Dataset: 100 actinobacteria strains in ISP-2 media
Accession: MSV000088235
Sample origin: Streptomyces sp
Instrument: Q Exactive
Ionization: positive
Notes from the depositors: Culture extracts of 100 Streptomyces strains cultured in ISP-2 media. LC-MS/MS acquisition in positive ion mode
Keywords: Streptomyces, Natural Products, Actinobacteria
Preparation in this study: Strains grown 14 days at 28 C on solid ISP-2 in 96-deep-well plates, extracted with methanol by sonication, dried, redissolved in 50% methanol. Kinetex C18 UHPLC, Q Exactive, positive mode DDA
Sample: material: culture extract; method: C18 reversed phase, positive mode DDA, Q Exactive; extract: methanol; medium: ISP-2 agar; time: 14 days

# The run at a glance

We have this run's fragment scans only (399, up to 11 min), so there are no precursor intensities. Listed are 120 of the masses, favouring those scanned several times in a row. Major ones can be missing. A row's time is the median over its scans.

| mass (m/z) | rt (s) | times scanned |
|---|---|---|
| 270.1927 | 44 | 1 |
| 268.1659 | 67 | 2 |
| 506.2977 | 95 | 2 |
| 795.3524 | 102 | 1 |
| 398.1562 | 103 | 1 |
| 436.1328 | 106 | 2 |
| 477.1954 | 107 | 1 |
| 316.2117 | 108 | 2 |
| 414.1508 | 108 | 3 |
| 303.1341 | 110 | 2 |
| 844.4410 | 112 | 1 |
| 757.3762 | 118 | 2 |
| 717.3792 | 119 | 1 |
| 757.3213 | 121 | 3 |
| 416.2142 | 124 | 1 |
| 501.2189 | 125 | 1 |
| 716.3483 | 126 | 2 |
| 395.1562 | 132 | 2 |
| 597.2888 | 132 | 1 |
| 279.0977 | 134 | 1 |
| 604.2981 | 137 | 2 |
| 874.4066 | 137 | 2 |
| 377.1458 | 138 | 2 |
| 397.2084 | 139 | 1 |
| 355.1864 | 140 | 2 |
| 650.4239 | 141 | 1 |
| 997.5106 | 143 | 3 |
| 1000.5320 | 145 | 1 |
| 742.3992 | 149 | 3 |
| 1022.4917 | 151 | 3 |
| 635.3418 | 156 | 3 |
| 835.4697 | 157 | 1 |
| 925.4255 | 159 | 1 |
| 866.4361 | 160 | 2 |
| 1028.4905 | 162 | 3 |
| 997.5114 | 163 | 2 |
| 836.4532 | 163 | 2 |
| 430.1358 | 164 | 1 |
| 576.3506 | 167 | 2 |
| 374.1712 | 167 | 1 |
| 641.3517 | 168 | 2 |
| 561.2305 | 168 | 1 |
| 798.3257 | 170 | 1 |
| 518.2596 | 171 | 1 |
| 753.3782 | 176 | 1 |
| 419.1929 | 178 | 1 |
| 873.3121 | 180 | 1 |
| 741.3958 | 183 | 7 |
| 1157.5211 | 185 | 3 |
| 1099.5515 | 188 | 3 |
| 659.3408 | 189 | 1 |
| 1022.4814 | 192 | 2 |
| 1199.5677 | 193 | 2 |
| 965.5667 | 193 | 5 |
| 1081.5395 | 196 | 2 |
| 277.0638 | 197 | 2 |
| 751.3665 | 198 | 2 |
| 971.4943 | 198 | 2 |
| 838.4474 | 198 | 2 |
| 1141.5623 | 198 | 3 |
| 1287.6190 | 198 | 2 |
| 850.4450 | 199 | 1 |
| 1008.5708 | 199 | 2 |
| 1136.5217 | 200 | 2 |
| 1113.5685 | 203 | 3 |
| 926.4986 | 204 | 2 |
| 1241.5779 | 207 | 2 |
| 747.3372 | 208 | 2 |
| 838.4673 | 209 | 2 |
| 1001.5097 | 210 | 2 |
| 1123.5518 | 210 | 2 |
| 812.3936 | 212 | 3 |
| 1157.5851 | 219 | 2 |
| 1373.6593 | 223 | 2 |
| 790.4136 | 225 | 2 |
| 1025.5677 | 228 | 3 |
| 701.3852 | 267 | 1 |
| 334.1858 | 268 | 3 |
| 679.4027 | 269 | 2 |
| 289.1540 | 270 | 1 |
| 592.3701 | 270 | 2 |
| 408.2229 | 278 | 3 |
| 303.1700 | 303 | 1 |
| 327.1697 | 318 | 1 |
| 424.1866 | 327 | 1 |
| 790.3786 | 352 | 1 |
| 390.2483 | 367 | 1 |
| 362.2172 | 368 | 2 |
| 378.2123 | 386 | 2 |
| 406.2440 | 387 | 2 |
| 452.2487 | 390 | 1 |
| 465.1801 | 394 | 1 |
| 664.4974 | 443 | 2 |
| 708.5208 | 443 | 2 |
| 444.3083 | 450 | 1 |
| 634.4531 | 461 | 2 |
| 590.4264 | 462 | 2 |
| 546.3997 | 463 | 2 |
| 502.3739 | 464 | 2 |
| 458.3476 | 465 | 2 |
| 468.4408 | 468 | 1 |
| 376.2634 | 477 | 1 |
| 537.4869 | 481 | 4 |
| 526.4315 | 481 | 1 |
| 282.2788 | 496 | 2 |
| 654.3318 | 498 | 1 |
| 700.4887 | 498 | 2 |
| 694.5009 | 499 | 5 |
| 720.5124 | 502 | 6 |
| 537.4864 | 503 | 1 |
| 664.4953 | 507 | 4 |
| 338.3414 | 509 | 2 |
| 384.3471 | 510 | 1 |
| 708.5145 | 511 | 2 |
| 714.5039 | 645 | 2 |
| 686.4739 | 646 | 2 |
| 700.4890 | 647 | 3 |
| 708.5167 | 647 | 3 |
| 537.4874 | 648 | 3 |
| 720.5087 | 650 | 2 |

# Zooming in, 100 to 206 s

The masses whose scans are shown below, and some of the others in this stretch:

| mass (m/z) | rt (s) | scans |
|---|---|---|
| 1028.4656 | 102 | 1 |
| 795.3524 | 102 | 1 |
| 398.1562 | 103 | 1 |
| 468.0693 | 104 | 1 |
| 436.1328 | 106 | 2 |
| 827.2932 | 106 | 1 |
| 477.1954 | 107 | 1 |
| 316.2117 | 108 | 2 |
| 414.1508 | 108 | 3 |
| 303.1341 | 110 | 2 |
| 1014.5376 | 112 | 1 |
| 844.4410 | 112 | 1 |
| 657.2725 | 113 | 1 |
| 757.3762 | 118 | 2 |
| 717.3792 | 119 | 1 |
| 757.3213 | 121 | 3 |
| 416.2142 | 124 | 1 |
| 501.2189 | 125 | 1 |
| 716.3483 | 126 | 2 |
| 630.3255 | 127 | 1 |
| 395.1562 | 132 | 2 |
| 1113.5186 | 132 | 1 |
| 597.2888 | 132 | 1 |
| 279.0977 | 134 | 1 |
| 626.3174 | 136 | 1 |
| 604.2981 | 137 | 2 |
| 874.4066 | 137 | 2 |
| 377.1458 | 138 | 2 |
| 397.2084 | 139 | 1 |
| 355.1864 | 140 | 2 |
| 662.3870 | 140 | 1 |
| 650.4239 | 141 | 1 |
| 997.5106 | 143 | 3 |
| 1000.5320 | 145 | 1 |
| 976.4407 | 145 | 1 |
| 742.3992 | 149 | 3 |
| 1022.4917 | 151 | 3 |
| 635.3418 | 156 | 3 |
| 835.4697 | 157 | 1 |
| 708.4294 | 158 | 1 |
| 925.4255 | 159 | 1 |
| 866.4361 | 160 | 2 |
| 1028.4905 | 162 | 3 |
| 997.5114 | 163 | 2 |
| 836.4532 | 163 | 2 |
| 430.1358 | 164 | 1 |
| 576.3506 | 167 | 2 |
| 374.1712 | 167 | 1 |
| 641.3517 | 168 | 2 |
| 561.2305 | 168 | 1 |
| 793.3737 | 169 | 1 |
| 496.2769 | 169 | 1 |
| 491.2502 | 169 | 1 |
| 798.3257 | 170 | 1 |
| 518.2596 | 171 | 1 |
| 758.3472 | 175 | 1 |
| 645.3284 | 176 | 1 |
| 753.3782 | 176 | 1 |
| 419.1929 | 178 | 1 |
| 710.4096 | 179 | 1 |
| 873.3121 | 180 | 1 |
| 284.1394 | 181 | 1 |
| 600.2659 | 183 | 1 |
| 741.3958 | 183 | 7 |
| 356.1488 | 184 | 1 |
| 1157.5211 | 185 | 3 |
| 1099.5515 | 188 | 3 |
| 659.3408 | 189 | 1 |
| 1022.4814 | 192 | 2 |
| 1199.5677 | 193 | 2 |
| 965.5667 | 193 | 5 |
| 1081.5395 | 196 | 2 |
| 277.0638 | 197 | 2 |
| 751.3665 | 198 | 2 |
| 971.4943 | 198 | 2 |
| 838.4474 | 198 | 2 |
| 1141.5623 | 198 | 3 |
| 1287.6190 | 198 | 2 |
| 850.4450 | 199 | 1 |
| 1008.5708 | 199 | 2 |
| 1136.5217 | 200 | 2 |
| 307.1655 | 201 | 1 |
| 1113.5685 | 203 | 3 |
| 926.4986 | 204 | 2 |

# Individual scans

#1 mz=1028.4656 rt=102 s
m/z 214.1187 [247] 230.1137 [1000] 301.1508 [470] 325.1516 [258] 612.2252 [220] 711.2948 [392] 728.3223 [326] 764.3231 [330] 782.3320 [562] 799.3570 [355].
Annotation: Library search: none. No formula scored well.

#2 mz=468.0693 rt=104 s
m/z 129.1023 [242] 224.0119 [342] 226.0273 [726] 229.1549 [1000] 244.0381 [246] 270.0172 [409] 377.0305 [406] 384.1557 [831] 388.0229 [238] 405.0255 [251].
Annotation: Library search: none. No formula scored well. By mass alone: 129.1023 C6H13N2O+.

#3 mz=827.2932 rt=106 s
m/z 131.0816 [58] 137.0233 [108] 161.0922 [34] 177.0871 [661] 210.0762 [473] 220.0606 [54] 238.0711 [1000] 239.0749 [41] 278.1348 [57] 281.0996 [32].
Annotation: [2M+H]+ of C17H23N3O9; a weak lead is CC(O)C(NC(=O)c1cccc(O)c1O)C(=O)NC(CCCN(O)C=O)C(=O)O or something close to it. Estimated probability 0.51. Likely class: Carboxylic acids and derivatives. Another ion of the same compound would help confirm this.
Annotated peaks: m/z 131.0816 C5H11N2O2+; m/z 137.0233 C7H5O3+; m/z 177.0871 C6H13N2O4+; m/z 210.0762 C10H12NO4+; m/z 278.1348 C10H20N3O6+

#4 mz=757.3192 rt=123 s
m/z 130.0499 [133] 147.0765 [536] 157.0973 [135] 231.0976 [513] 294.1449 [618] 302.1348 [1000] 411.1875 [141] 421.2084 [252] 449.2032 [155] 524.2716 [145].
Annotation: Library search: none. No formula scored well. By mass alone: 157.0973 C7H13N2O2+, 147.0765 C5H11N2O3+, 130.0499 C5H8NO3+.

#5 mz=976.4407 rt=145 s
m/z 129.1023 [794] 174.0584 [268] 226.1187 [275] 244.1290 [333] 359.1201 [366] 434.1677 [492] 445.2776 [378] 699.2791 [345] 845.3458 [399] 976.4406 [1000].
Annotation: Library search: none. No formula scored well. By mass alone: 129.1023 C6H13N2O+.

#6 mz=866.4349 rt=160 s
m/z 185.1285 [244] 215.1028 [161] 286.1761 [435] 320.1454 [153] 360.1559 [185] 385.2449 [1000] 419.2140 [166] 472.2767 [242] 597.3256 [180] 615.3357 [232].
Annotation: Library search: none. No formula scored well.

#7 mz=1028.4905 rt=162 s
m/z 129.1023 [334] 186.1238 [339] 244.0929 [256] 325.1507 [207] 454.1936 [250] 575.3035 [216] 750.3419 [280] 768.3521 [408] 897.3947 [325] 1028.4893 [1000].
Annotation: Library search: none. No formula scored well. By mass alone: 129.1023 C6H13N2O+.

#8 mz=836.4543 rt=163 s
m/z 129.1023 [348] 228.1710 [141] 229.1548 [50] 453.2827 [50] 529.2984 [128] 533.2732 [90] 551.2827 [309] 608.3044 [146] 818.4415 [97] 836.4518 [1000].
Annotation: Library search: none. No formula scored well. Losses from the precursor: H2O to 818.4415. By mass alone: 129.1023 C6H13N2O+.

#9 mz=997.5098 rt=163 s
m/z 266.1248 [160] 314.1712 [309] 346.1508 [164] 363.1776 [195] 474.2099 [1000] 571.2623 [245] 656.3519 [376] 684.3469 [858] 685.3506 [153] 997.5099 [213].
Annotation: C46H69N12O13+; most likely C46H68N12O13 as [M+H]+. No structure assigned. Estimated probability 0.73.
Possible structures for C46H68N12O13 [M+H]+ (probability): CC(C)CC(NC(=O)C1CCCN1C(=O)C(CCC(N)=O)NC(=O)C(Cc1cnc[nH]1)NC(=O)C1CCCN1C(=O)C1CCC(=O)N1)C(=O)N1CCCC1C(=O)N1CCCC1C(=O)NC(C(=O)O)C(C)O (in silico) (0.08); CCC(C)C(NC(=O)C1CCCN1C(=O)C(CCC(N)=O)NC(=O)C(Cc1cnc[nH]1)NC(=O)C1CCCN1C(=O)C1CCC(=O)N1)C(=O)N1CCCC1C(=O)N1CCCC1C(=O)NC(C(=O)O)C(C)O (in silico) (0.03); something else (0.89)

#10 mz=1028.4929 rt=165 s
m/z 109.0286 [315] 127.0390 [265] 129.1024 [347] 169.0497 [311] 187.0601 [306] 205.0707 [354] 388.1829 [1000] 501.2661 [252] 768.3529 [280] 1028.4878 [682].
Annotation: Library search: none. No formula scored well. By mass alone: 129.1024 C6H13N2O+, 127.0390 C6H7O3+, 109.0286 C6H5O2+.

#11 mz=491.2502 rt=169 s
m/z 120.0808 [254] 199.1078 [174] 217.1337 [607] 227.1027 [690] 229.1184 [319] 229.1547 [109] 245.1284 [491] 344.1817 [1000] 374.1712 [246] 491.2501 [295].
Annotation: C24H35N4O7+; most likely C24H34N4O7 as [M+H]+. No structure assigned. Estimated probability 0.98. Likely class: Polypeptides.
Annotated peaks: m/z 120.0808 C8H10N+; m/z 199.1078 C9H15N2O3+; m/z 217.1337 C13H17N2O+; m/z 227.1027 C10H15N2O4+; m/z 229.1184 C10H17N2O4+; m/z 229.1547 C11H21N2O3+; m/z 245.1284 C14H17N2O2+; m/z 344.1817 C15H26N3O6+; m/z 374.1712 C19H24N3O5+; m/z 491.2501 C24H35N4O7+ (precursor)
Possible structures for C24H34N4O7 [M+H]+ (probability): CC(C)C(NC(=O)C(CCC(=O)O)NC(=O)C1CCCN1C(=O)C(N)Cc1ccccc1)C(=O)O (in silico) (0.23); something else (0.77)

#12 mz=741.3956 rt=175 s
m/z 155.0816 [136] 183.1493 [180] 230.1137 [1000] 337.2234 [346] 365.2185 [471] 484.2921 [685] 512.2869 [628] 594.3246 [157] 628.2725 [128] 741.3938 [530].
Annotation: [M+H]+ of C36H52N8O9; a weak lead is CCC(C)C(NC(=O)C1CCCN1C(=O)CNC(=O)C1CCCN1C(=O)C(N)Cc1ccccc1)C(=O)N1CCCC1C(=O)NC(CC(N)=O)C(=O)O or something close to it. Estimated probability 0.55.
Annotated peaks: m/z 155.0816 C7H11N2O2+; m/z 183.1493 C10H19N2O+; m/z 594.3246 C27H44N7O8+; m/z 628.2725 C29H38N7O9+; m/z 741.3938 C36H53N8O9+ (precursor)

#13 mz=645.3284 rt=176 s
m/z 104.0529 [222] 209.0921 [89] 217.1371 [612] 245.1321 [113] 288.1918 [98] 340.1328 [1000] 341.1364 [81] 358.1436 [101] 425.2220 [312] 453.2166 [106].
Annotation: C28H49N6O9S+; most likely C28H48N6O9S as [M+H]+. No structure assigned. Estimated probability 0.91. Likely class: Polypeptides.
Annotated peaks: m/z 104.0529 C4H10NS+; m/z 209.0921 C10H13N2O3+; m/z 217.1371 C10H21N2OS+; m/z 288.1918 C13H26N3O4+; m/z 358.1436 C15H24N3O5S+

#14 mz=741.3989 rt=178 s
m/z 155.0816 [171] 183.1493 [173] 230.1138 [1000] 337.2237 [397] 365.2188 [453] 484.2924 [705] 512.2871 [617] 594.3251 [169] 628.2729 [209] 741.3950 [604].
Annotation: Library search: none. No formula scored well. By mass alone: 155.0816 C7H11N2O2+.

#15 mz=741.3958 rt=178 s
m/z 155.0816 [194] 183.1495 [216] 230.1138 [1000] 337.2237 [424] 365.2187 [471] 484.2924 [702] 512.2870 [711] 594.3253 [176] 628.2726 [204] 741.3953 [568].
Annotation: [M+H]+ of C36H52N8O9; a weak lead is CCC(C)C(NC(=O)C1CCCN1C(=O)CNC(=O)C1CCCN1C(=O)C(N)Cc1ccccc1)C(=O)N1CCCC1C(=O)NC(CC(N)=O)C(=O)O or something close to it. Estimated probability 0.54.
Annotated peaks: m/z 155.0816 C7H11N2O2+; m/z 183.1495 C10H19N2O+; m/z 594.3253 C27H44N7O8+; m/z 628.2726 C29H38N7O9+; m/z 741.3953 C36H53N8O9+ (precursor)

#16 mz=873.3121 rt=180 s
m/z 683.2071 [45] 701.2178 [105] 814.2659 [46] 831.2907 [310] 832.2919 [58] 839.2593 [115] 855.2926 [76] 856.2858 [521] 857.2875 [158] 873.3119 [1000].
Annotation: Ion formula probably C38H54N6NaO12S2+. Another ion of the same compound would help confirm this. Estimated probability 0.66.
Annotated peaks: m/z 814.2659 C37H49N3NaO12S2+ loss of CH5N3; m/z 831.2907 C37H52N4NaO12S2+ loss of CH2N2; m/z 856.2858 C38H51N5NaO12S2+ loss of NH3; m/z 873.3119 C38H54N6NaO12S2+ (precursor)

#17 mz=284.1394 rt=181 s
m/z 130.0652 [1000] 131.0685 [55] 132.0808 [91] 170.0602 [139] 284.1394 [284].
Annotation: Neutral formula C16H17N3O2 ([M+H]+); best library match cyclo(L-Trp-L-Pro), SMILES O=C1NC(Cc2c[nH]c3ccccc23)C(=O)N2CCCC12. (Carboxylic acids and derivatives).
Annotated peaks: m/z 130.0652 C9H8N+ indolylmethyl (quinolinium); m/z 132.0808 C9H10N+ (*Cc1c[nH]c2ccccc12); m/z 170.0602 C11H8NO+; m/z 284.1394 C16H18N3O2+ (precursor)

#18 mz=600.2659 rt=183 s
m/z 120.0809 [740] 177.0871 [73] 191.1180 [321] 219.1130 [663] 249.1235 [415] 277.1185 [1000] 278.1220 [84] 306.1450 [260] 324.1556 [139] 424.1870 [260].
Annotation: C29H38N5O9+; most likely C29H37N5O9 as [M+H]+. No structure assigned. Estimated probability 1.00. Likely class: Carboxylic acids and derivatives.
Annotated peaks: m/z 120.0809 C8H10N+; m/z 177.0871 C6H13N2O4+; m/z 191.1180 C11H15N2O+; m/z 219.1130 C12H15N2O2+; m/z 249.1235 C13H17N2O3+; m/z 277.1185 C14H17N2O4+; m/z 306.1450 C15H20N3O4+; m/z 324.1556 C15H22N3O5+; m/z 424.1870 C23H26N3O5+
Possible structures for C29H37N5O9 [M+H]+ (probability): CC(NC(=O)C(Cc1ccccc1)NC(=O)C(CCC(=O)O)NC(=O)C(N)Cc1ccccc1)C(=O)NC(CO)C(=O)O (in silico) (0.16); something else (0.84)

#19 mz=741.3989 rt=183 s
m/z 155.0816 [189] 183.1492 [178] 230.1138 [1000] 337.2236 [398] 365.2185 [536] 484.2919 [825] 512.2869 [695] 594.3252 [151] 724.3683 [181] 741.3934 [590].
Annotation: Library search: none. No formula scored well. By mass alone: 155.0816 C7H11N2O2+.

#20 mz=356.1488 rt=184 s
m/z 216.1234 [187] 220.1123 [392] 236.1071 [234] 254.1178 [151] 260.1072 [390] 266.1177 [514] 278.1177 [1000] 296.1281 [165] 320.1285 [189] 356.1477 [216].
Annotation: The ion is C20H22NO5+. Estimated probability 1.00.
Annotated peaks: m/z 220.1123 C16H14N+; m/z 236.1071 C16H14NO+; m/z 254.1178 C16H16NO2+; m/z 260.1072 C18H14NO+; m/z 266.1177 C17H16NO2+ loss of C3H6O3; m/z 278.1177 C18H16NO2+ loss of C2H6O3; m/z 296.1281 C18H18NO3+ loss of C2H4O2; m/z 320.1285 C20H18NO3+ loss of 2 H2O; m/z 356.1477 C20H22NO5+ (precursor)

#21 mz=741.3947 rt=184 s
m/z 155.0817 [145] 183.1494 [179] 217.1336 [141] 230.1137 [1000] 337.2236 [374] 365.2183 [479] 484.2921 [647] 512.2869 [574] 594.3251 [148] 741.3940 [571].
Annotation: [M+H]+ of C36H52N8O9; a weak lead is CCC(C)C(NC(=O)C1CCCN1C(=O)CNC(=O)C1CCCN1C(=O)C(N)Cc1ccccc1)C(=O)N1CCCC1C(=O)NC(CC(N)=O)C(=O)O or something close to it. Estimated probability 0.55.
Annotated peaks: m/z 155.0817 C7H11N2O2+; m/z 183.1494 C10H19N2O+; m/z 217.1336 C13H17N2O+; m/z 594.3251 C27H44N7O8+; m/z 741.3940 C36H53N8O9+ (precursor)

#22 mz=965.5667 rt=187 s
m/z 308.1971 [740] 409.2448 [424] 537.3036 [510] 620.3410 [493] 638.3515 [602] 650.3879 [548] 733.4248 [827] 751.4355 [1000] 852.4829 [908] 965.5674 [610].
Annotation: C45H77N10O13+; most likely C45H76N10O13 as [M+H]+. No structure assigned. Estimated probability 0.85. Likely class: Polypeptides.
Annotated peaks: m/z 308.1971 C16H26N3O3+; m/z 965.5674 C45H77N10O13+ (precursor)
Possible structures for C45H76N10O13 [M+H]+ (probability): CCC(C)C(N)C(=O)N1CCCC1C(=O)N1CCCC1C(=O)NC(CC(C)C)C(=O)NC(C(=O)NC(CCC(N)=O)C(=O)NC(C(=O)N1CCCC1C(=O)NC(C(=O)O)C(C)C)C(C)O)C(C)O (0.51); something else (0.49)

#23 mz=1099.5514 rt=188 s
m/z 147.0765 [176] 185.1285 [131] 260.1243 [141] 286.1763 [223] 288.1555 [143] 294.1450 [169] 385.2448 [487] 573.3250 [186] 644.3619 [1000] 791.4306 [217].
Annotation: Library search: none. No formula scored well. By mass alone: 147.0765 C5H11N2O3+.

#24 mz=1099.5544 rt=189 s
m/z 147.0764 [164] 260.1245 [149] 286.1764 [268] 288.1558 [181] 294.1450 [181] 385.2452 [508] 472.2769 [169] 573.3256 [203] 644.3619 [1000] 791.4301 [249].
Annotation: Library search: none. No formula scored well. By mass alone: 147.0764 C5H11N2O3+.

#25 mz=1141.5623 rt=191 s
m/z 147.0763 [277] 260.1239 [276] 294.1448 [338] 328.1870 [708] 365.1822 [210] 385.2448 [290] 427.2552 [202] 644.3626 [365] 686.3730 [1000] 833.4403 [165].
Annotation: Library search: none. No formula scored well. By mass alone: 147.0763 C5H11N2O3+.

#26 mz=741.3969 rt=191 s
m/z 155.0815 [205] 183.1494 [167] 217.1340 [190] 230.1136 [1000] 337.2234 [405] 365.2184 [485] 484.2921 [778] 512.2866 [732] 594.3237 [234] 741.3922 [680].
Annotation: [M+H]+ of C36H52N8O9; a weak lead is CCC(C)C(NC(=O)C1CCCN1C(=O)CNC(=O)C1CCCN1C(=O)C(N)Cc1ccccc1)C(=O)N1CCCC1C(=O)NC(CC(N)=O)C(=O)O or something close to it. Estimated probability 0.54.
Annotated peaks: m/z 155.0815 C7H11N2O2+; m/z 183.1494 C10H19N2O+; m/z 217.1340 C13H17N2O+; m/z 594.3237 C27H44N7O8+; m/z 741.3922 C36H53N8O9+ (precursor)

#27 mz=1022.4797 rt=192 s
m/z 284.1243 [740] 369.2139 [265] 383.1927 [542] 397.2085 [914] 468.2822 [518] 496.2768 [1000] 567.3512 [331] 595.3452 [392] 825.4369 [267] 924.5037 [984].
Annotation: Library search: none. No formula scored well. Losses from the precursor: H3PO4 to 924.5037.

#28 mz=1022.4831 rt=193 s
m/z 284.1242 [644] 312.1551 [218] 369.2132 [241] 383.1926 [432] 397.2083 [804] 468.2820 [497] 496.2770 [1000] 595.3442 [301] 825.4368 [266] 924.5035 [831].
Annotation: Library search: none. No formula scored well. Losses from the precursor: H3PO4 to 924.5035.

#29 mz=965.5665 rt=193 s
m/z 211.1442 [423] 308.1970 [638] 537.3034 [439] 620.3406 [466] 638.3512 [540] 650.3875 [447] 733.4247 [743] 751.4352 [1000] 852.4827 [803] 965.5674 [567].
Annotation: C45H77N10O13+; most likely C45H76N10O13 as [M+H]+. No structure assigned. Estimated probability 0.85. Likely class: Polypeptides.
Annotated peaks: m/z 211.1442 C11H19N2O2+; m/z 308.1970 C16H26N3O3+; m/z 965.5674 C45H77N10O13+ (precursor)
Possible structures for C45H76N10O13 [M+H]+ (probability): CCC(C)C(N)C(=O)N1CCCC1C(=O)N1CCCC1C(=O)NC(CC(C)C)C(=O)NC(C(=O)NC(CCC(N)=O)C(=O)NC(C(=O)N1CCCC1C(=O)NC(C(=O)O)C(C)C)C(C)O)C(C)O (0.51); something else (0.49)

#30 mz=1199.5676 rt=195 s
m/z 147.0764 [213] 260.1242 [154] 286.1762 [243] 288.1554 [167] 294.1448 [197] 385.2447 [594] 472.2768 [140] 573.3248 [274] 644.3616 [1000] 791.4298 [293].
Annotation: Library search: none. No formula scored well. By mass alone: 147.0764 C5H11N2O3+.

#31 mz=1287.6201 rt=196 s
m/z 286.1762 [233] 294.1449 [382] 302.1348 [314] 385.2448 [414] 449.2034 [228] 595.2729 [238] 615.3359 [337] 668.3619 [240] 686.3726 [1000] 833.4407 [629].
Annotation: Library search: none. No formula scored well.

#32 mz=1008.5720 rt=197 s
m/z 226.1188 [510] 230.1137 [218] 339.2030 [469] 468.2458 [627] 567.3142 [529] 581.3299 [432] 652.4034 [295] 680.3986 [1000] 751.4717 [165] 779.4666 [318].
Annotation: [M+H]+ of C46H77N11O14; a weak lead is CCC(C)C(NC(=O)C(CCC(=O)O)NC(=O)C(CC(C)C)NC(=O)C(CCC(N)=O)NC(=O)C1CCCN1C(=O)C(N)C(C)C)C(=O)NC(C(=O)N1CCCC1C(=O)NC(CC(N)=O)C(=O)O)C(C)C or something close to it. Estimated probability 0.51.
Annotated peaks: m/z 226.1188 C10H16N3O3+
Possible structures for C46H77N11O14 [M+H]+ (probability): CCC(C)C(NC(=O)C(CCC(=O)O)NC(=O)C(CC(C)C)NC(=O)C(CCC(N)=O)NC(=O)C1CCCN1C(=O)C(N)C(C)C)C(=O)NC(C(=O)N1CCCC1C(=O)NC(CC(N)=O)C(=O)O)C(C)C (0.26); something else (0.74)

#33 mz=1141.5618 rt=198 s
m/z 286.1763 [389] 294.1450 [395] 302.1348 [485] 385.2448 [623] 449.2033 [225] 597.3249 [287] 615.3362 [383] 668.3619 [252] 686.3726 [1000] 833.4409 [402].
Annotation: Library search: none. No formula scored well.

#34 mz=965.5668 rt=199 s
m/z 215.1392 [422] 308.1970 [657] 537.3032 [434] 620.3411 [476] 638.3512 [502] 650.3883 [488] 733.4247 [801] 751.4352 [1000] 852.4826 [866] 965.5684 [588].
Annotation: C45H77N10O13+; most likely C45H76N10O13 as [M+H]+. No structure assigned. Estimated probability 0.85. Likely class: Polypeptides.
Annotated peaks: m/z 215.1392 C10H19N2O3+; m/z 308.1970 C16H26N3O3+; m/z 965.5684 C45H77N10O13+ (precursor)
Possible structures for C45H76N10O13 [M+H]+ (probability): CCC(C)C(N)C(=O)N1CCCC1C(=O)N1CCCC1C(=O)NC(CC(C)C)C(=O)NC(C(=O)NC(CCC(N)=O)C(=O)NC(C(=O)N1CCCC1C(=O)NC(C(=O)O)C(C)C)C(C)O)C(C)O (0.51); something else (0.49)

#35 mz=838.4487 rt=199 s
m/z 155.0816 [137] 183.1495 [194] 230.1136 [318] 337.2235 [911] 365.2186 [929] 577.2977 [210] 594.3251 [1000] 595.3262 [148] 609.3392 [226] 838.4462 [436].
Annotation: [M+H]+ of C41H59N9O10; a weak lead is CCC(C)C(NC(=O)C1CCCN1C(=O)CNC(=O)C1CCCN1C(=O)C(Cc1ccccc1)NC(=O)C1CCCN1)C(=O)N1CCCC1C(=O)NC(CC(N)=O)C(=O)O or something close to it. Estimated probability 0.50. Likely class: Peptidomimetics.
Annotated peaks: m/z 155.0816 C7H11N2O2+; m/z 183.1495 C10H19N2O+; m/z 838.4462 C41H60N9O10+ (precursor)

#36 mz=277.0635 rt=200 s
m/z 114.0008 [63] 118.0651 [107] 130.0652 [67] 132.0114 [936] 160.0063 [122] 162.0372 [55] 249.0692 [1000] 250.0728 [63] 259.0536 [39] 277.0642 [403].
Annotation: C13H13N2O3S+; most likely C13H12N2O3S as [M+H]+. No structure assigned. Estimated probability 0.87.
Annotated peaks: m/z 114.0008 C4H4NOS+; m/z 118.0651 C8H8N+; m/z 130.0652 C9H8N+; m/z 132.0114 C4H6NO2S+; m/z 160.0063 C5H6NO3S+; m/z 162.0372 C9H8NS+; m/z 249.0692 C12H13N2O2S+ loss of CO; m/z 277.0642 C13H13N2O3S+ (precursor)
Possible structures for C13H12N2O3S [M+H]+ (probability): O=C(O)C1CSC(c2c[nH]c3ccccc23)C(=O)N1 (in silico) (0.09); O=C(O)C1CSC(=O)C(c2c[nH]c3ccccc23)N1 (in silico) (0.04); something else (0.87)

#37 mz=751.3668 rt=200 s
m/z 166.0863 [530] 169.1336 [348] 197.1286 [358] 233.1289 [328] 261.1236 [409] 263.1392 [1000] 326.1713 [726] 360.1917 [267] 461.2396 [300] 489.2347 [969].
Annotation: Likely CC(C)C(NC(=O)C1CCCN1C(=O)C(N)Cc1ccc(O)cc1)C(=O)NC(CCC(=O)O)C(=O)N1CCCC1C(=O)NC(Cc1ccccc1)C(=O)O or a close isomer (C38H50N6O10, [M+H]+). Estimated probability 0.79. Likely class: Carboxylic acids and derivatives.
Annotated peaks: m/z 166.0863 C9H12NO2+; m/z 169.1336 C9H17N2O+; m/z 197.1286 C10H17N2O2+; m/z 233.1289 C13H17N2O2+; m/z 261.1236 C14H17N2O3+; m/z 263.1392 C14H19N2O3+; m/z 326.1713 C15H24N3O5+; m/z 360.1917 C19H26N3O4+; m/z 489.2347 C24H33N4O7+

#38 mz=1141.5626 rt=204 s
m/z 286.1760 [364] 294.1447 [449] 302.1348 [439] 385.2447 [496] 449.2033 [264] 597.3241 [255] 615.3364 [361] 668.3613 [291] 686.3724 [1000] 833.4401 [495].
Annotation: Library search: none. No formula scored well.

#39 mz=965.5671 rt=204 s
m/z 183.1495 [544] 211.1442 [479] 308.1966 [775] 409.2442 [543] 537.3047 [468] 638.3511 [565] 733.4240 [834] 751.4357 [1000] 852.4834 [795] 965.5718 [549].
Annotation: C45H77N10O13+; most likely C45H76N10O13 as [M+H]+. No structure assigned. Estimated probability 0.84. Likely class: Polypeptides.
Annotated peaks: m/z 183.1495 C10H19N2O+; m/z 211.1442 C11H19N2O2+; m/z 308.1966 C16H26N3O3+; m/z 965.5718 C45H77N10O13+ (precursor)
Possible structures for C45H76N10O13 [M+H]+ (probability): CCC(C)C(N)C(=O)N1CCCC1C(=O)N1CCCC1C(=O)NC(CC(C)C)C(=O)NC(C(=O)NC(CCC(N)=O)C(=O)NC(C(=O)N1CCCC1C(=O)NC(C(=O)O)C(C)C)C(C)O)C(C)O (0.51); something else (0.49)

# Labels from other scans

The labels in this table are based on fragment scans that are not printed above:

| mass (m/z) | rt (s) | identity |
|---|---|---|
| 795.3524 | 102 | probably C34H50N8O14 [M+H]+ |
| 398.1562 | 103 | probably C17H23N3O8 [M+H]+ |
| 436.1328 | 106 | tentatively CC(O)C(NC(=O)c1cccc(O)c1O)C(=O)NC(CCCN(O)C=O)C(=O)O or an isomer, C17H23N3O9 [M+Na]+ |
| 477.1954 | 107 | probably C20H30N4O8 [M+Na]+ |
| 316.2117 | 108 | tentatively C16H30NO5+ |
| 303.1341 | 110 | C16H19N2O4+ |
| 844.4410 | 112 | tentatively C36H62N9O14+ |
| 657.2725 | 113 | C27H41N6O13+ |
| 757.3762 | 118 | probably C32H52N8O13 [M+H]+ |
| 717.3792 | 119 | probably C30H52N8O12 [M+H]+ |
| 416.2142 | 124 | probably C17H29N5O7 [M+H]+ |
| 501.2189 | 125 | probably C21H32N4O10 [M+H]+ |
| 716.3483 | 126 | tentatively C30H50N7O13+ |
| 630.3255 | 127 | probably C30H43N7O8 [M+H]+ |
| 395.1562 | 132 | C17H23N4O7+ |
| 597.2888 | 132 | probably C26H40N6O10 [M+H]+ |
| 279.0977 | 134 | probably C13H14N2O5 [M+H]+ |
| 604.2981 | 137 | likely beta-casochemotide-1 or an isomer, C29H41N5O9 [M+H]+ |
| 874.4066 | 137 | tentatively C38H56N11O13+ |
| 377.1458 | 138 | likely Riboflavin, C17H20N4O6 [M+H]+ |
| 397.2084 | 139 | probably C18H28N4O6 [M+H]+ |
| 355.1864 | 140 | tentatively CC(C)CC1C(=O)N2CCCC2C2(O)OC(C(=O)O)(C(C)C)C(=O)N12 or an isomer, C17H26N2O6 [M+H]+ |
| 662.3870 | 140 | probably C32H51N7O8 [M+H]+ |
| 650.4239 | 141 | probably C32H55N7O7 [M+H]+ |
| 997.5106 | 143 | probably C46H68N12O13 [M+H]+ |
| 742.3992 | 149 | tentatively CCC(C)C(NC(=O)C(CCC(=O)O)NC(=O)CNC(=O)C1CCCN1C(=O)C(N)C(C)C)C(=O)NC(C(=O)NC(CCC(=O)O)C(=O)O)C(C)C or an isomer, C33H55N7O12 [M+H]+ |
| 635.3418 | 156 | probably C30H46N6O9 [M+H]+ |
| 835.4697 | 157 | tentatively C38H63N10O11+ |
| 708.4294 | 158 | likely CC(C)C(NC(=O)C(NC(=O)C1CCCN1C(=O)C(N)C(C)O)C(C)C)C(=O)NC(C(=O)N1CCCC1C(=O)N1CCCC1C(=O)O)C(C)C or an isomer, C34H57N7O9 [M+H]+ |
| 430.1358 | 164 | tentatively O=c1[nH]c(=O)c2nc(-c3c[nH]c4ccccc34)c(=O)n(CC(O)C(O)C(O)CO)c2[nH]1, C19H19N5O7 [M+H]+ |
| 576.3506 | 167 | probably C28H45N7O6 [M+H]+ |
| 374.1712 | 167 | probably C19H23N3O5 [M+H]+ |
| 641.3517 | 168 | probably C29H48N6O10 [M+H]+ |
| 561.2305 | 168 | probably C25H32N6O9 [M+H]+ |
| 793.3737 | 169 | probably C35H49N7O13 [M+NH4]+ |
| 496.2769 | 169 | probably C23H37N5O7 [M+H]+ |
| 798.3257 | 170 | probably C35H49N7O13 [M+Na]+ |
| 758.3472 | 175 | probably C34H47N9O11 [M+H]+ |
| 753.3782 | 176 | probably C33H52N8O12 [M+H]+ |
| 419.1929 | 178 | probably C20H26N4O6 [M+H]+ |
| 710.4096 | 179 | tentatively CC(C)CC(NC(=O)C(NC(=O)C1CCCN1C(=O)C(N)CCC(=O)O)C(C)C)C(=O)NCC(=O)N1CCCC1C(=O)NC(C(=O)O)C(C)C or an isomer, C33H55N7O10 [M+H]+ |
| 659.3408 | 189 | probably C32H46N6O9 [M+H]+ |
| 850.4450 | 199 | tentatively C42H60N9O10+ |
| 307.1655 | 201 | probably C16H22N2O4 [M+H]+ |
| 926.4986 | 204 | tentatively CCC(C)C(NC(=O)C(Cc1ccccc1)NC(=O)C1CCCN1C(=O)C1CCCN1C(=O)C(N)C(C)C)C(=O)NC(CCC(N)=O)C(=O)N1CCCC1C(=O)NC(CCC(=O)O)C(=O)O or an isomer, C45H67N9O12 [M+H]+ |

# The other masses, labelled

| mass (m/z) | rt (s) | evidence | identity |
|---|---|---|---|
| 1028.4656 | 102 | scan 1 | unknown |
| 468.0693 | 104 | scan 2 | unknown |
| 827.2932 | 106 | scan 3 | tentatively CC(O)C(NC(=O)c1cccc(O)c1O)C(=O)NC(CCCN(O)C=O)C(=O)O or an isomer, C17H23N3O9 [2M+H]+ |
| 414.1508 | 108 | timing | probably [M+H]+ of the molecule that gives 436.1328 (C17H23N3O9) |
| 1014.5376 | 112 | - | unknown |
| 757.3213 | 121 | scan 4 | unknown |
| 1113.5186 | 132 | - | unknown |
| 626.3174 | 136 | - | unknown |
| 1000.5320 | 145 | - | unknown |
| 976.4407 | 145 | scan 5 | unknown |
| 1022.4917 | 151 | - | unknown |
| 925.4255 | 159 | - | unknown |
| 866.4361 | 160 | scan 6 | unknown |
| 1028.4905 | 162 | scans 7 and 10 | unknown |
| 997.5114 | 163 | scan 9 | probably C46H68N12O13 [M+H]+ |
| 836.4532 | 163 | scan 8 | unknown |
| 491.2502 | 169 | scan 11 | probably C24H34N4O7 [M+H]+ |
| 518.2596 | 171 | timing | probably [M+Na]+ of the molecule that gives 496.2769 (C23H37N5O7) |
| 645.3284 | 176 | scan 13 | probably C28H48N6O9S [M+H]+ |
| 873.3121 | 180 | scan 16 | tentatively C38H54N6NaO12S2+ |
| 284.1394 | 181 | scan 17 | putatively cyclo(L-Trp-L-Pro), C16H17N3O2 [M+H]+ |
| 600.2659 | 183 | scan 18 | probably C29H37N5O9 [M+H]+ |
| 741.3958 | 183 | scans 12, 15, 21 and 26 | tentatively CCC(C)C(NC(=O)C1CCCN1C(=O)CNC(=O)C1CCCN1C(=O)C(N)Cc1ccccc1)C(=O)N1CCCC1C(=O)NC(CC(N)=O)C(=O)O or an isomer, C36H52N8O9 [M+H]+ |
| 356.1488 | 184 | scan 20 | C20H22NO5+ |
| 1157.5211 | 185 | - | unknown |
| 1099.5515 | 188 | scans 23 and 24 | unknown |
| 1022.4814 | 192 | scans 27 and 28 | unknown |
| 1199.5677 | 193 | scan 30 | unknown |
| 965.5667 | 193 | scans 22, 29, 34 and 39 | probably C45H76N10O13 [M+H]+ |
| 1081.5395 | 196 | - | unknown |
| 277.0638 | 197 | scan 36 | probably C13H12N2O3S [M+H]+ |
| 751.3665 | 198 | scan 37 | likely CC(C)C(NC(=O)C1CCCN1C(=O)C(N)Cc1ccc(O)cc1)C(=O)NC(CCC(=O)O)C(=O)N1CCCC1C(=O)NC(Cc1ccccc1)C(=O)O or an isomer, C38H50N6O10 [M+H]+ |
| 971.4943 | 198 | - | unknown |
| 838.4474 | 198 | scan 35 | tentatively CCC(C)C(NC(=O)C1CCCN1C(=O)CNC(=O)C1CCCN1C(=O)C(Cc1ccccc1)NC(=O)C1CCCN1)C(=O)N1CCCC1C(=O)NC(CC(N)=O)C(=O)O or an isomer, C41H59N9O10 [M+H]+ |
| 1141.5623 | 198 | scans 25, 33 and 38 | unknown |
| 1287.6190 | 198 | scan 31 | unknown |
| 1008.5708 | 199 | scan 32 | tentatively CCC(C)C(NC(=O)C(CCC(=O)O)NC(=O)C(CC(C)C)NC(=O)C(CCC(N)=O)NC(=O)C1CCCN1C(=O)C(N)C(C)C)C(=O)NC(C(=O)N1CCCC1C(=O)NC(CC(N)=O)C(=O)O)C(C)C or an isomer, C46H77N11O14 [M+H]+ |
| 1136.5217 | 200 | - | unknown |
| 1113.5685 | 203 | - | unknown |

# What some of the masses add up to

- At 106 s, 2 masses probably come from one molecule, tentatively CC(O)C(NC(=O)c1cccc(O)c1O)C(=O)NC(CCCN(O)C=O)C(=O)O or an isomer (C17H23N3O9): 436.1328 [M+Na]+ and 414.1508 [M+H]+.
- At 169 s, 2 masses probably come from one molecule, C23H37N5O7: 496.2769 [M+H]+ and 518.2596 [M+Na]+.